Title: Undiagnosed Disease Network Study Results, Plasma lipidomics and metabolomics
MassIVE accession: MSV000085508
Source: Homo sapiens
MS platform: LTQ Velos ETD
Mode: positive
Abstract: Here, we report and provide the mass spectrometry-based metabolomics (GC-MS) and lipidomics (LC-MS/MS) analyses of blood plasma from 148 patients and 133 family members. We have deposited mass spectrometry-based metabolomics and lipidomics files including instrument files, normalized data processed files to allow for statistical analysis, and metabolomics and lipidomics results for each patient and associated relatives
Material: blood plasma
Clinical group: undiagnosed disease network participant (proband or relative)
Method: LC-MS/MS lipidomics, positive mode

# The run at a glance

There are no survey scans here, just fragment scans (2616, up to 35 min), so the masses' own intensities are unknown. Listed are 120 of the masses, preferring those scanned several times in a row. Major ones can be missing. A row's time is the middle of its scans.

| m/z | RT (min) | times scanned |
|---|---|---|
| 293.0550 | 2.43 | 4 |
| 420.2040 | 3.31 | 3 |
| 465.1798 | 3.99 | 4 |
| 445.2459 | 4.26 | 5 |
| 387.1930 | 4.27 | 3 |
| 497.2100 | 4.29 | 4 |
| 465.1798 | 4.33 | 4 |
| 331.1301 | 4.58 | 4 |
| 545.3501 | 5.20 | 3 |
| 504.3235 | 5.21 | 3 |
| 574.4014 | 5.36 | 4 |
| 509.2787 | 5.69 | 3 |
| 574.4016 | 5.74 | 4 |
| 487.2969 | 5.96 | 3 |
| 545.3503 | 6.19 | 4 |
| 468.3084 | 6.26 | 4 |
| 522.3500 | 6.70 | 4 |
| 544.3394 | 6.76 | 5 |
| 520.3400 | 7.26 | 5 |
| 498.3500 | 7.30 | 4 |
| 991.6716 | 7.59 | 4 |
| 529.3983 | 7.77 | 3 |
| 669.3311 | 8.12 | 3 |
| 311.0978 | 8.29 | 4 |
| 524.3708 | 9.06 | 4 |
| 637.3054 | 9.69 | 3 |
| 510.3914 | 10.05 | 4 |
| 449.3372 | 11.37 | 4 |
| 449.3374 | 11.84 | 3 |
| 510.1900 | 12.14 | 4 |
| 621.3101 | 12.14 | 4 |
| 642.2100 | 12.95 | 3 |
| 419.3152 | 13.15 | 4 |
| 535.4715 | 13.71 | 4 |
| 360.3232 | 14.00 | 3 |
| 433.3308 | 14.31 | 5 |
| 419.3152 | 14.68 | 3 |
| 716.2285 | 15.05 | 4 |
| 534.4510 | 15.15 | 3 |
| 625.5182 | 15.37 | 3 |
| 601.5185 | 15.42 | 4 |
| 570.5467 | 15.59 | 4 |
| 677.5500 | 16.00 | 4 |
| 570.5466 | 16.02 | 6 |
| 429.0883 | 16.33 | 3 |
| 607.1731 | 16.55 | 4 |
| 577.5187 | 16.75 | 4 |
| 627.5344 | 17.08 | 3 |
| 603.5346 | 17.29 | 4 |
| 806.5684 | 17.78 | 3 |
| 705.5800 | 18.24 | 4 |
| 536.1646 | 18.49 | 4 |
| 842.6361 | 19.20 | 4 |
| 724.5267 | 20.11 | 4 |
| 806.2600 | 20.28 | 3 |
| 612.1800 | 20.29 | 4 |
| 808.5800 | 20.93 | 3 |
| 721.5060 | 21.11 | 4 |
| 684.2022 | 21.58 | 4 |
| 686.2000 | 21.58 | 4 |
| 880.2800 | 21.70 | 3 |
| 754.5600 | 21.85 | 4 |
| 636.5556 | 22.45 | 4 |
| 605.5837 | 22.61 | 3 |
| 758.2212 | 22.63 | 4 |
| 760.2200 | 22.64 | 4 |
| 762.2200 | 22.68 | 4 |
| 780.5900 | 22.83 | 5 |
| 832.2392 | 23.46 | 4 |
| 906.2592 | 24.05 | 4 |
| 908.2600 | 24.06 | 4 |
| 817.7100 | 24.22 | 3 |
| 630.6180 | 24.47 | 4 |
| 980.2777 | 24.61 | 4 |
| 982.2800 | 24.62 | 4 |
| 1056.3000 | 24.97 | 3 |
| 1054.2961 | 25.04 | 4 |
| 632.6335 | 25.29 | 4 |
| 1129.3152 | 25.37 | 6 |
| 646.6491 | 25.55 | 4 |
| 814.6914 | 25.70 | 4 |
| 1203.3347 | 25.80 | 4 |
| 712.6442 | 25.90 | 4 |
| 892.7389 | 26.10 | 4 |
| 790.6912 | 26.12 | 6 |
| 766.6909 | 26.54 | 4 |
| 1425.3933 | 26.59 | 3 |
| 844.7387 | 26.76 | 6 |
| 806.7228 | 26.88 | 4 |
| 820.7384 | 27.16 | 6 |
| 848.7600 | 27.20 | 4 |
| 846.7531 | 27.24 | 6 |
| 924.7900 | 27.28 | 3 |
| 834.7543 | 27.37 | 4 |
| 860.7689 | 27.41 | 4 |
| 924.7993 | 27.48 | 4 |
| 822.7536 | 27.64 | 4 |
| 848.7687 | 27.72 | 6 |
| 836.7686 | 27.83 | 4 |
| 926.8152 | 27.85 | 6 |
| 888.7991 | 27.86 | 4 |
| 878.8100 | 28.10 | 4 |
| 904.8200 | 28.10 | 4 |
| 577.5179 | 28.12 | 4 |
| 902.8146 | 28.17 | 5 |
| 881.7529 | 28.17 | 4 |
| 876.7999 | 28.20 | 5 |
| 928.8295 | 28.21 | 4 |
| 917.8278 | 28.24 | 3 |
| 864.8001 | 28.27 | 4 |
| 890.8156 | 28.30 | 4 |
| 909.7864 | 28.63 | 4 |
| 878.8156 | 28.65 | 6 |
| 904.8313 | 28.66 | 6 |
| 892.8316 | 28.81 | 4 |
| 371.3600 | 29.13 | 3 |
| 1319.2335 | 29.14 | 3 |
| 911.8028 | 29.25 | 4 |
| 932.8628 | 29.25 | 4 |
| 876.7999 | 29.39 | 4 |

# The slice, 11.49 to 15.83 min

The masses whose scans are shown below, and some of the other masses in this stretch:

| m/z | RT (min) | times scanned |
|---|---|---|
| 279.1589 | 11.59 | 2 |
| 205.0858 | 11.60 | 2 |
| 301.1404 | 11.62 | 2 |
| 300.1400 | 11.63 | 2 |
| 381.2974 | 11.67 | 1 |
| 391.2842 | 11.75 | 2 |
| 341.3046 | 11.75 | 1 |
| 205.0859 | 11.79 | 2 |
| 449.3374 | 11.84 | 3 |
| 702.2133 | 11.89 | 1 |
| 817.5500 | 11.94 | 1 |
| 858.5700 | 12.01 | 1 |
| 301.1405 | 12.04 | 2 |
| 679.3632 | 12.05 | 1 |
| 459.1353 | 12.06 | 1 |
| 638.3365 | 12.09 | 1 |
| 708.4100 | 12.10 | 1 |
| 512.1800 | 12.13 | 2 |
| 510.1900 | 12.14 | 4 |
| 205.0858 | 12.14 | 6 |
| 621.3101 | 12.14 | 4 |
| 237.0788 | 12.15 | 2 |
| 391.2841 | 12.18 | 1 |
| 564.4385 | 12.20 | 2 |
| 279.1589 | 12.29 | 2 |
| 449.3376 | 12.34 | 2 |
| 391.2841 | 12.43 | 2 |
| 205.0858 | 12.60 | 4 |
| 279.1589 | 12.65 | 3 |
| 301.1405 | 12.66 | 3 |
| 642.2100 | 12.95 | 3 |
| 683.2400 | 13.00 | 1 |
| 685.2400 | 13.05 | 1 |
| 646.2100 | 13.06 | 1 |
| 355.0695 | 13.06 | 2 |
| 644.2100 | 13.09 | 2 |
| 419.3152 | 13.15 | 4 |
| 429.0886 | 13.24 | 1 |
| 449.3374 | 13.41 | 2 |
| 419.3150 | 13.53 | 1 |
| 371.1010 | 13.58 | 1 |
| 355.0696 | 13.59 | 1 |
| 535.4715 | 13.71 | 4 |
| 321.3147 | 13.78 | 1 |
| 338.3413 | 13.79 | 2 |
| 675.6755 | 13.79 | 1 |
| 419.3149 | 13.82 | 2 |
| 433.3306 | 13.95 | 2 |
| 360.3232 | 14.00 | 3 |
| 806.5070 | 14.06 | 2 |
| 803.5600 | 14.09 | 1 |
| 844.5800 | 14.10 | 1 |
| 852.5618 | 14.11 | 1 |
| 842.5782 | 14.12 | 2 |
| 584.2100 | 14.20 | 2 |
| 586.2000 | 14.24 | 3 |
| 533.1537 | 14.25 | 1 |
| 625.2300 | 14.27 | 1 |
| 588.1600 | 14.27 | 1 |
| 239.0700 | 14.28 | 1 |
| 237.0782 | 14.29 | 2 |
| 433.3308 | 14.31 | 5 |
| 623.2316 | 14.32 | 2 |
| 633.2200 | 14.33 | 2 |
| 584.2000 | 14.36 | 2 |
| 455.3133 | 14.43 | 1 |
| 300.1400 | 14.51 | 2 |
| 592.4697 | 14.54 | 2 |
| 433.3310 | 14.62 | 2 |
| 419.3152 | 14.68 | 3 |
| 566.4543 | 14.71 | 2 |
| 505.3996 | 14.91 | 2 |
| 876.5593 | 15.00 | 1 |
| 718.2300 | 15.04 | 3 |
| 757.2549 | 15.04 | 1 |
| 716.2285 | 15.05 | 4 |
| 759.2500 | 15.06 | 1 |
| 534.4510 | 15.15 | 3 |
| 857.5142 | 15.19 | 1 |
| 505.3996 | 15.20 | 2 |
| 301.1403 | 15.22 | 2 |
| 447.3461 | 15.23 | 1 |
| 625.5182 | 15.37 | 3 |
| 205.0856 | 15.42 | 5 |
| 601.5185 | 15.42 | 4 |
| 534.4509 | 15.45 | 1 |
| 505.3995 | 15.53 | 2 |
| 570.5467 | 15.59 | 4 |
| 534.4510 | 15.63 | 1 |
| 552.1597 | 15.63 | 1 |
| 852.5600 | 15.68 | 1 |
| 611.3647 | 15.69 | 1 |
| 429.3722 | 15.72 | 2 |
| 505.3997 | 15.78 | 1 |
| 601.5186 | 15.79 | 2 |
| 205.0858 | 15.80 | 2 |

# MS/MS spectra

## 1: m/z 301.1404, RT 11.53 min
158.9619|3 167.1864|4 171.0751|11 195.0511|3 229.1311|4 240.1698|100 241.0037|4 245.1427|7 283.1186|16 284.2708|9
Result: Composition C16H22NaO4+; not identified further. This ion alone may not settle the call. Some main peaks are unassigned, so the spectrum may be mixed.

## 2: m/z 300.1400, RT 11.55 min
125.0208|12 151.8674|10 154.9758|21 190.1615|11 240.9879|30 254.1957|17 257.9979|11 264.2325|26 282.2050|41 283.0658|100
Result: Ion formula probably C10H18N7O4+. This scan alone may not settle the call. Some main peaks are unassigned, so the spectrum may be mixed.

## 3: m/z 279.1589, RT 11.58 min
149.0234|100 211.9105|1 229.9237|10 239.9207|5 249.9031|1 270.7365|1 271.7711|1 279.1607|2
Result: Ion C16H23O4+, likely [M+H]+ of C16H22O4; structure open. Estimated probability 0.92.
Peaks:
  279.1607 precursor
  149.0234 C8H5O3+ (C8H18O lost)

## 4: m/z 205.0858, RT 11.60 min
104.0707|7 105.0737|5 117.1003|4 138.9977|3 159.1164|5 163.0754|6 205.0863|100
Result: Ion formula probably C12H13O3+. This scan alone may not settle the call.

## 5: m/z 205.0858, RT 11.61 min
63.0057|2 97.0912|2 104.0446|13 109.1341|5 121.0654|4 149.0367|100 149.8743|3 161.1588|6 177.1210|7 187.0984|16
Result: Ion formula probably C12H13O3+. This scan alone may not settle the call. Some main peaks are unassigned, so the spectrum may be mixed.

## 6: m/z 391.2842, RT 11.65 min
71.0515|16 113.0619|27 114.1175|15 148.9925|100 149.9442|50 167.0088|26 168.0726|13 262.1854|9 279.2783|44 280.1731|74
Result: Ion formula probably C24H39O4+. This scan alone may not settle the call. Some main peaks are unassigned, so the spectrum may be mixed.

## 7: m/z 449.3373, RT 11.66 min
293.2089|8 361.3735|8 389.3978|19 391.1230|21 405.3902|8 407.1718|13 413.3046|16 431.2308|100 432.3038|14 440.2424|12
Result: Ion formula probably C26H45N2O4+. This scan alone may not settle the call. Some main peaks are unassigned, so the spectrum may be mixed.

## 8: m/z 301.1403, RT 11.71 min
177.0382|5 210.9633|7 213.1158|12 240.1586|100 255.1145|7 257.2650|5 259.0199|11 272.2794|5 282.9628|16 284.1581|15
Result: Ion formula probably C16H22NaO4+. This scan alone may not settle the call. Some main peaks are unassigned, so the spectrum may be mixed.

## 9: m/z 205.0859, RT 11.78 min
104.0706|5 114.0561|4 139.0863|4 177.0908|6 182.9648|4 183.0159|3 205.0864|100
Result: Ion formula probably C12H13O3+.

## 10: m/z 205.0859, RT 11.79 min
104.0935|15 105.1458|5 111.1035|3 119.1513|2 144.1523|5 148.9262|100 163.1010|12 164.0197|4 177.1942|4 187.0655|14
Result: Ion formula probably C12H13O3+. This scan alone may not settle the call. Some main peaks are unassigned, so the spectrum may be mixed.

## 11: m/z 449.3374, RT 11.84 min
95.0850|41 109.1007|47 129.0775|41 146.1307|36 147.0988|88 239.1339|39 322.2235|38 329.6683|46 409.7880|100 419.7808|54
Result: Ion formula probably C26H45N2O4+. This scan alone may not settle the call.

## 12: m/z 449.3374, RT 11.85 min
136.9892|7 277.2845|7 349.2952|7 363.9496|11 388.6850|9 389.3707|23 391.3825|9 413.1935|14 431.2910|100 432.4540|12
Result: Ion formula probably C26H45N2O4+. This scan alone may not settle the call. Some main peaks are unassigned, so the spectrum may be mixed.

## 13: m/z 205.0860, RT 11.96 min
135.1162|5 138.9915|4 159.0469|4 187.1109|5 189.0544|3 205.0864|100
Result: Ion formula probably C12H13O3+. This scan alone may not settle the call.

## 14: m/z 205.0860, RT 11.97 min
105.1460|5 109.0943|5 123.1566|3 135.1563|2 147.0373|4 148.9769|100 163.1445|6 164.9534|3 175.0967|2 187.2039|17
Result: Ion formula probably C12H13O3+. This scan alone may not settle the call. Some main peaks are unassigned, so the spectrum may be mixed.

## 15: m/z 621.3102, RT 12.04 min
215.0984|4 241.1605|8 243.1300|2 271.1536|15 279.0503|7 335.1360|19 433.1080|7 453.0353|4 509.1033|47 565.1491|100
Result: Composition C33H51O7P2+; not identified further. This scan alone may not settle the call. Some main peaks are unassigned, so the spectrum may be mixed.

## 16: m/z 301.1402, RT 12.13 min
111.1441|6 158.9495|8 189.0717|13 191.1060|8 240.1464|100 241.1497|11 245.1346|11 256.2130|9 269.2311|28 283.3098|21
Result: Ion formula probably C16H22NaO4+. This scan alone may not settle the call.

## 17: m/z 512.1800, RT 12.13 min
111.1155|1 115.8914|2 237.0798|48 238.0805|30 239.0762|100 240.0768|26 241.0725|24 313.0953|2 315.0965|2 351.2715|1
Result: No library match. No formula scored well.

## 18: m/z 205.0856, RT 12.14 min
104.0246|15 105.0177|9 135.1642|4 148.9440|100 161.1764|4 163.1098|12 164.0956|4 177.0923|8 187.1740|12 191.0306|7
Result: Composition C12H13O3+; not identified further. Possibly formed in the source. Some main peaks are unassigned, so the spectrum may be mixed.

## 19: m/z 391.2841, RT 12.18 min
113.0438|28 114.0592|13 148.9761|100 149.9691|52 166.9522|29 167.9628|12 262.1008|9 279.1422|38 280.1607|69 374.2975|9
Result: Ion formula probably C24H39O4+. This scan alone may not settle the call. Some main peaks are unassigned, so the spectrum may be mixed.

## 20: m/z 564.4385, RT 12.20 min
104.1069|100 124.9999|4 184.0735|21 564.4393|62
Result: Ion C30H63NO6P+, likely [M+H]+ of C30H62NO6P; structure open. Estimated probability 0.94. Likely class: Glycerophospholipids.
Peaks:
  564.4393 precursor
  184.0735 C5H15NO4P+
  104.1069 C5H14NO+

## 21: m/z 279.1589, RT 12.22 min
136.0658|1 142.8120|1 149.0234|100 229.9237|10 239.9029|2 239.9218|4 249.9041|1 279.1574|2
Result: Ion C16H23O4+, likely [M+H]+ of C16H22O4; structure open. Estimated probability 0.92. Likely class: Benzene and substituted derivatives.
Peaks:
  279.1574 precursor
  149.0234 C8H5O3+ (C8H18O lost)

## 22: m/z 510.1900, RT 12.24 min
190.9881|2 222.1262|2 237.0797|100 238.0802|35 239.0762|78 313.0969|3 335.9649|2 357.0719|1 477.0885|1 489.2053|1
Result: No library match. Tentative formulas, best first: C23H32N3O8S+, score 0.20.

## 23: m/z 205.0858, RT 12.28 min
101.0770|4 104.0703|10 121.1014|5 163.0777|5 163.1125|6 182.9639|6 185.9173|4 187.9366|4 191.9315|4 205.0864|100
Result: Ion formula probably C12H13O3+. This scan alone may not settle the call.

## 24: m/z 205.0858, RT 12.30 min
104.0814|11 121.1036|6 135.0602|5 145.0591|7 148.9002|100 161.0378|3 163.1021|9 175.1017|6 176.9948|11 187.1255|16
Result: Ion formula probably C12H13O3+. This scan alone may not settle the call. Some main peaks are unassigned, so the spectrum may be mixed.

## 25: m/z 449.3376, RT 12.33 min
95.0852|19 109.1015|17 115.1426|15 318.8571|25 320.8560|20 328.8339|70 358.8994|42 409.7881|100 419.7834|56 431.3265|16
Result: Ion formula probably C26H45N2O4+. This scan alone may not settle the call.

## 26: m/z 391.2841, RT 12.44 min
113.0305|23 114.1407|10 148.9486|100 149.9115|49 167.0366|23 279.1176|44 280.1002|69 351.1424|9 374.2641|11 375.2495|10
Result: Ion formula probably C24H39O4+. This scan alone may not settle the call. Some main peaks are unassigned, so the spectrum may be mixed.

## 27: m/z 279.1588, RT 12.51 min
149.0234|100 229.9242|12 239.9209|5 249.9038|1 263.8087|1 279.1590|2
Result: Ion C16H23O4+, likely [M+H]+ of C16H22O4; structure open. Estimated probability 0.92.
Peaks:
  279.1590 precursor
  149.0234 C8H5O3+ (C8H18O lost)

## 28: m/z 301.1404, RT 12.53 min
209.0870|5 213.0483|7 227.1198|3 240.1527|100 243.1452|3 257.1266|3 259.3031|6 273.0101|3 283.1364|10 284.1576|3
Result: Ion formula probably C16H22NaO4+. This scan alone may not settle the call. Some main peaks are unassigned, so the spectrum may be mixed.

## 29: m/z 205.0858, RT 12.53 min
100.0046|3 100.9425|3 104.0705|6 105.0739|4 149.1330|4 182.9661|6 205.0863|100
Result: Ion formula probably C12H13O3+. This scan alone may not settle the call.

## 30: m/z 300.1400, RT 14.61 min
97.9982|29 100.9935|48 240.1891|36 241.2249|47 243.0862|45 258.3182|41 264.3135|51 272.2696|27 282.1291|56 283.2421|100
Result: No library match. No formula scored well. Losses from the precursor: H2O to 282.1291.

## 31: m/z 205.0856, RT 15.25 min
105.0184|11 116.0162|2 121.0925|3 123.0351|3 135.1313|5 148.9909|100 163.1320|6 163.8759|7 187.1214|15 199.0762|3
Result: Ion formula probably C12H13O3+. This scan alone may not settle the call. Some main peaks are unassigned, so the spectrum may be mixed.

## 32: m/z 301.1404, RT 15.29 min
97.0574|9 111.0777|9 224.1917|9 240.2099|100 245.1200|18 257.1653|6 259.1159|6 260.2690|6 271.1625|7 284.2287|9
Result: Composition C16H22NaO4+; not identified further. This ion alone may not settle the call. Some main peaks are unassigned, so the spectrum may be mixed.

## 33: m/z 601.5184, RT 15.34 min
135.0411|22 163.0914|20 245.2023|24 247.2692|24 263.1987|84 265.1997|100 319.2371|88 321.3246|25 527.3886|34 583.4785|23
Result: Ion formula probably C39H69O4+. This scan alone may not settle the call. Some main peaks are unassigned, so the spectrum may be mixed.

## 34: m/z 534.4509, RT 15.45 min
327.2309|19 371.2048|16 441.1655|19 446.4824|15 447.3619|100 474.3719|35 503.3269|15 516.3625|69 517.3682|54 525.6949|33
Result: Ion formula probably C33H60NO4+. This scan alone may not settle the call. Some main peaks are unassigned, so the spectrum may be mixed.

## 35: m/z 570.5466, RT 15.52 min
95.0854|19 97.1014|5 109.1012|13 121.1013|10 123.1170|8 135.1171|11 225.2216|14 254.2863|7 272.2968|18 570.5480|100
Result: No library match. No formula scored well. Small ions: 135.1171 C10H15+, 123.1170 C9H15+, 121.1013 C9H13+, 109.1012 C8H13+, 97.1014 C7H13+, 95.0854 C7H11+.

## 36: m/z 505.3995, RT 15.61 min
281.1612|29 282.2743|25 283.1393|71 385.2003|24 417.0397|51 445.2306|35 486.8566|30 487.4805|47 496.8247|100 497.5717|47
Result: Ion formula probably C30H53N2O4+. This scan alone may not settle the call. Some main peaks are unassigned, so the spectrum may be mixed.

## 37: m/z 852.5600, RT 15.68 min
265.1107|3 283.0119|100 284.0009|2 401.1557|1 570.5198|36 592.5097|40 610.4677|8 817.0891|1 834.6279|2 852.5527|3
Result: Ion formula probably C48H79NNaO10+. This ion alone may not settle the call. Estimated probability 0.65.
Peaks:
  852.5527 precursor
  592.5097 C40H66NO2+

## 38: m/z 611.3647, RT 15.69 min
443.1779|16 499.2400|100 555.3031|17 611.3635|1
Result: Ion formula probably C40H52O3P+. Estimated probability 0.66.
Possible structures for C40H51O3P [M+H]+ (probability):
  CC(C)(C)c1ccc(OP(Oc2ccc(-c3ccccc3)cc2)Oc2ccc(C(C)(C)C)cc2C(C)(C)C)c(C(C)(C)C)c1 (in silico), p=0.10
  other, p=0.90
Peaks:
  611.3635 precursor
  555.3031 C36H44O3P+ (C4H8 lost)
  499.2400 C32H36O3P+ (C8H16 lost)
  443.1779 C28H28O3P+ (C12H24 lost)

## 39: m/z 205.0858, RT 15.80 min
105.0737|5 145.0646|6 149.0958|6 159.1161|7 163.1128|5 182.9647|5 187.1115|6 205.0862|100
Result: Ion formula probably C12H13O3+.

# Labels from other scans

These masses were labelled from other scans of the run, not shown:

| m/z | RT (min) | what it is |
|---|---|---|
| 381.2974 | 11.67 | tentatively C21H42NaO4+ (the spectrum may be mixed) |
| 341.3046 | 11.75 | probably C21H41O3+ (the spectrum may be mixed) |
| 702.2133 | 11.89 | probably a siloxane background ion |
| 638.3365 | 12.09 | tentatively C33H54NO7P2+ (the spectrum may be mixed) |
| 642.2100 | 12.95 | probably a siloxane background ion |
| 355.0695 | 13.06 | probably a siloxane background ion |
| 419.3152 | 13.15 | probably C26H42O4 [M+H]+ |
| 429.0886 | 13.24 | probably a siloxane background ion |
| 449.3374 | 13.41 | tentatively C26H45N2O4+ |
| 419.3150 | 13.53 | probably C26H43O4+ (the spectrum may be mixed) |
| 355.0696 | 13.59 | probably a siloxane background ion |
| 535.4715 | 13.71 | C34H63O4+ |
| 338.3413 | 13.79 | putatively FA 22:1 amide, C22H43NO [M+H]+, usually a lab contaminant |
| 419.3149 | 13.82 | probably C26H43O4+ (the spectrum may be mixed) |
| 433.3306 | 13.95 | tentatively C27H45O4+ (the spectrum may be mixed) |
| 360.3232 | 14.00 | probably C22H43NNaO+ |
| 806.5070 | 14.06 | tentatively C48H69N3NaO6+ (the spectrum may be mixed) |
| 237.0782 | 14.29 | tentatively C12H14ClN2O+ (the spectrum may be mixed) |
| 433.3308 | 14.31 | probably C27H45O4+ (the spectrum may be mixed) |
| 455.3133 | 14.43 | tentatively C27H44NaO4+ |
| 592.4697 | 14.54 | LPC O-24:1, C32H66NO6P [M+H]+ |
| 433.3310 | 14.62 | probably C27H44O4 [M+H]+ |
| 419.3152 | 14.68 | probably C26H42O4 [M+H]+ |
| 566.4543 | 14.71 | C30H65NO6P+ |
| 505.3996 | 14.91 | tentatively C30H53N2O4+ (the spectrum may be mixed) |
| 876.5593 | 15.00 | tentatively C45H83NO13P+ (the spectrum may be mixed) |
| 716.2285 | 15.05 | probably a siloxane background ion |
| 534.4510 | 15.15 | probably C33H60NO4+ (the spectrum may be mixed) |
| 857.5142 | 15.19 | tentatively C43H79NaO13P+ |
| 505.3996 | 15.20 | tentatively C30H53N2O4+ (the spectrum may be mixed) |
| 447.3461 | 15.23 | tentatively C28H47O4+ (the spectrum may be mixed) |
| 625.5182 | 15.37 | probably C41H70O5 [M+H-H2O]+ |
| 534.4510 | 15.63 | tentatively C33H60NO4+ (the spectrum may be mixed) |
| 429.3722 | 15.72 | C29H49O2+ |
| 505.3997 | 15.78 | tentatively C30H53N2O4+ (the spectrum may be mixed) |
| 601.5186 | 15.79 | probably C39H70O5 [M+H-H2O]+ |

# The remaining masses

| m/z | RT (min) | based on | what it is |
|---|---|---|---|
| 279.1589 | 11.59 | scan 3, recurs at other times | probably C16H22O4 [M+H]+ (perhaps background, or a peak's tail) |
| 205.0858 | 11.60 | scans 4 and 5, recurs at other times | tentatively C12H13O3+ (perhaps background, or a peak's tail) |
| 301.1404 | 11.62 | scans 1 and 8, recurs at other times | probably C16H22NaO4+ (the spectrum may be mixed) (perhaps background, or a peak's tail) |
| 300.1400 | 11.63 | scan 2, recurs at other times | tentatively C10H18N7O4+ (the spectrum may be mixed) (perhaps background, or a peak's tail) |
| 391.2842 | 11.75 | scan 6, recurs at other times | tentatively C24H39O4+ (the spectrum may be mixed) (perhaps background, or a peak's tail) |
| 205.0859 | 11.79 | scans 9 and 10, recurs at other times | tentatively C12H13O3+ (perhaps background, or a peak's tail) |
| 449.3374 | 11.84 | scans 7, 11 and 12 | tentatively C26H45N2O4+ (the spectrum may be mixed) |
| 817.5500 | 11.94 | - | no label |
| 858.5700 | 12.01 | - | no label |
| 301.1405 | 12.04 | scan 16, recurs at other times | tentatively C16H22NaO4+ (perhaps background, or a peak's tail) |
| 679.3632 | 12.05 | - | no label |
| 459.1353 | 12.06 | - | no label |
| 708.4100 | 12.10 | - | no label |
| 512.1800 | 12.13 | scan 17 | no label |
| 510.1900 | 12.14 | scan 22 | no label |
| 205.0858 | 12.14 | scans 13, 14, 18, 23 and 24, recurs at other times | tentatively C12H13O3+ (perhaps background, or a peak's tail) |
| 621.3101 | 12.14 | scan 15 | probably C33H51O7P2+ (the spectrum may be mixed) |
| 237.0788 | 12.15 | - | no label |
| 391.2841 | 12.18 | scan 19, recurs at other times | tentatively C24H39O4+ (the spectrum may be mixed) (perhaps background, or a peak's tail) |
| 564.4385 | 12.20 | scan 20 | probably C30H62NO6P [M+H]+ |
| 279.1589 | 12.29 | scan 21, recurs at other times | probably C16H22O4 [M+H]+ (perhaps background, or a peak's tail) |
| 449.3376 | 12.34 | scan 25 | tentatively C26H45N2O4+ |
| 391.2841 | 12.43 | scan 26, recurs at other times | tentatively C24H39O4+ (the spectrum may be mixed) (perhaps background, or a peak's tail) |
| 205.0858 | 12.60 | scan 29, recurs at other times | tentatively C12H13O3+ (perhaps background, or a peak's tail) |
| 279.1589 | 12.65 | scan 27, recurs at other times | probably C16H22O4 [M+H]+ (perhaps background, or a peak's tail) |
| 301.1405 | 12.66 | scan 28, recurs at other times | tentatively C16H22NaO4+ (the spectrum may be mixed) (perhaps background, or a peak's tail) |
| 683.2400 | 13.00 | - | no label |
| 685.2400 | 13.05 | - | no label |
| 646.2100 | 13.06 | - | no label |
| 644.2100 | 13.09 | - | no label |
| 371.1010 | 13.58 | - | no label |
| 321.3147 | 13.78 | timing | probably [M+H-NH3]+ of the molecule that gives 338.3413 (putatively FA 22:1 amide), usually a lab contaminant |
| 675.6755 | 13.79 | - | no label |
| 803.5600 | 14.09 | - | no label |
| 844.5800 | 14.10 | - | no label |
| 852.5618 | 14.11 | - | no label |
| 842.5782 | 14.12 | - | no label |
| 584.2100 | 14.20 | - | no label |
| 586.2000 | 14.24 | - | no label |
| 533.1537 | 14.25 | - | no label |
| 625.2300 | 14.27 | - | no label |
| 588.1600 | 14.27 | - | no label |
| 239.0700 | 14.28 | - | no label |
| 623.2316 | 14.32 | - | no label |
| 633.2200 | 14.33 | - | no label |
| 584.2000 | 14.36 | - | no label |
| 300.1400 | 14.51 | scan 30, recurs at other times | no label (perhaps background, or a peak's tail) |
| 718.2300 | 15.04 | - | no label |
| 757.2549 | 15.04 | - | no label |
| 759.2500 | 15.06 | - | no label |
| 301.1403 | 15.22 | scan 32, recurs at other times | probably C16H22NaO4+ (the spectrum may be mixed) (perhaps background, or a peak's tail) |
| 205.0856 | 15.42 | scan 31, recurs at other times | tentatively C12H13O3+ (the spectrum may be mixed) (perhaps background, or a peak's tail) |
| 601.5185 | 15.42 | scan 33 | tentatively C39H69O4+ (the spectrum may be mixed) |
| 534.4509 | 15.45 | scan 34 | tentatively C33H60NO4+ (the spectrum may be mixed) |
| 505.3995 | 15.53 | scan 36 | tentatively C30H53N2O4+ (the spectrum may be mixed) |
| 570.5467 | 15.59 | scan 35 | no label |
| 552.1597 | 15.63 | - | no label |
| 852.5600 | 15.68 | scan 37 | tentatively C48H79NNaO10+ |
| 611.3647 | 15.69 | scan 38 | tentatively C40H52O3P+ |
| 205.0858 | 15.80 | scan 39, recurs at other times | tentatively C12H13O3+ (perhaps background, or a peak's tail) |

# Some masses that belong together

- At 13.79 min, 2 masses probably come from one molecule, putatively FA 22:1 amide (C22H43NO), usually a lab contaminant: 338.3413 [M+H]+ and 321.3147 [M+H-NH3]+.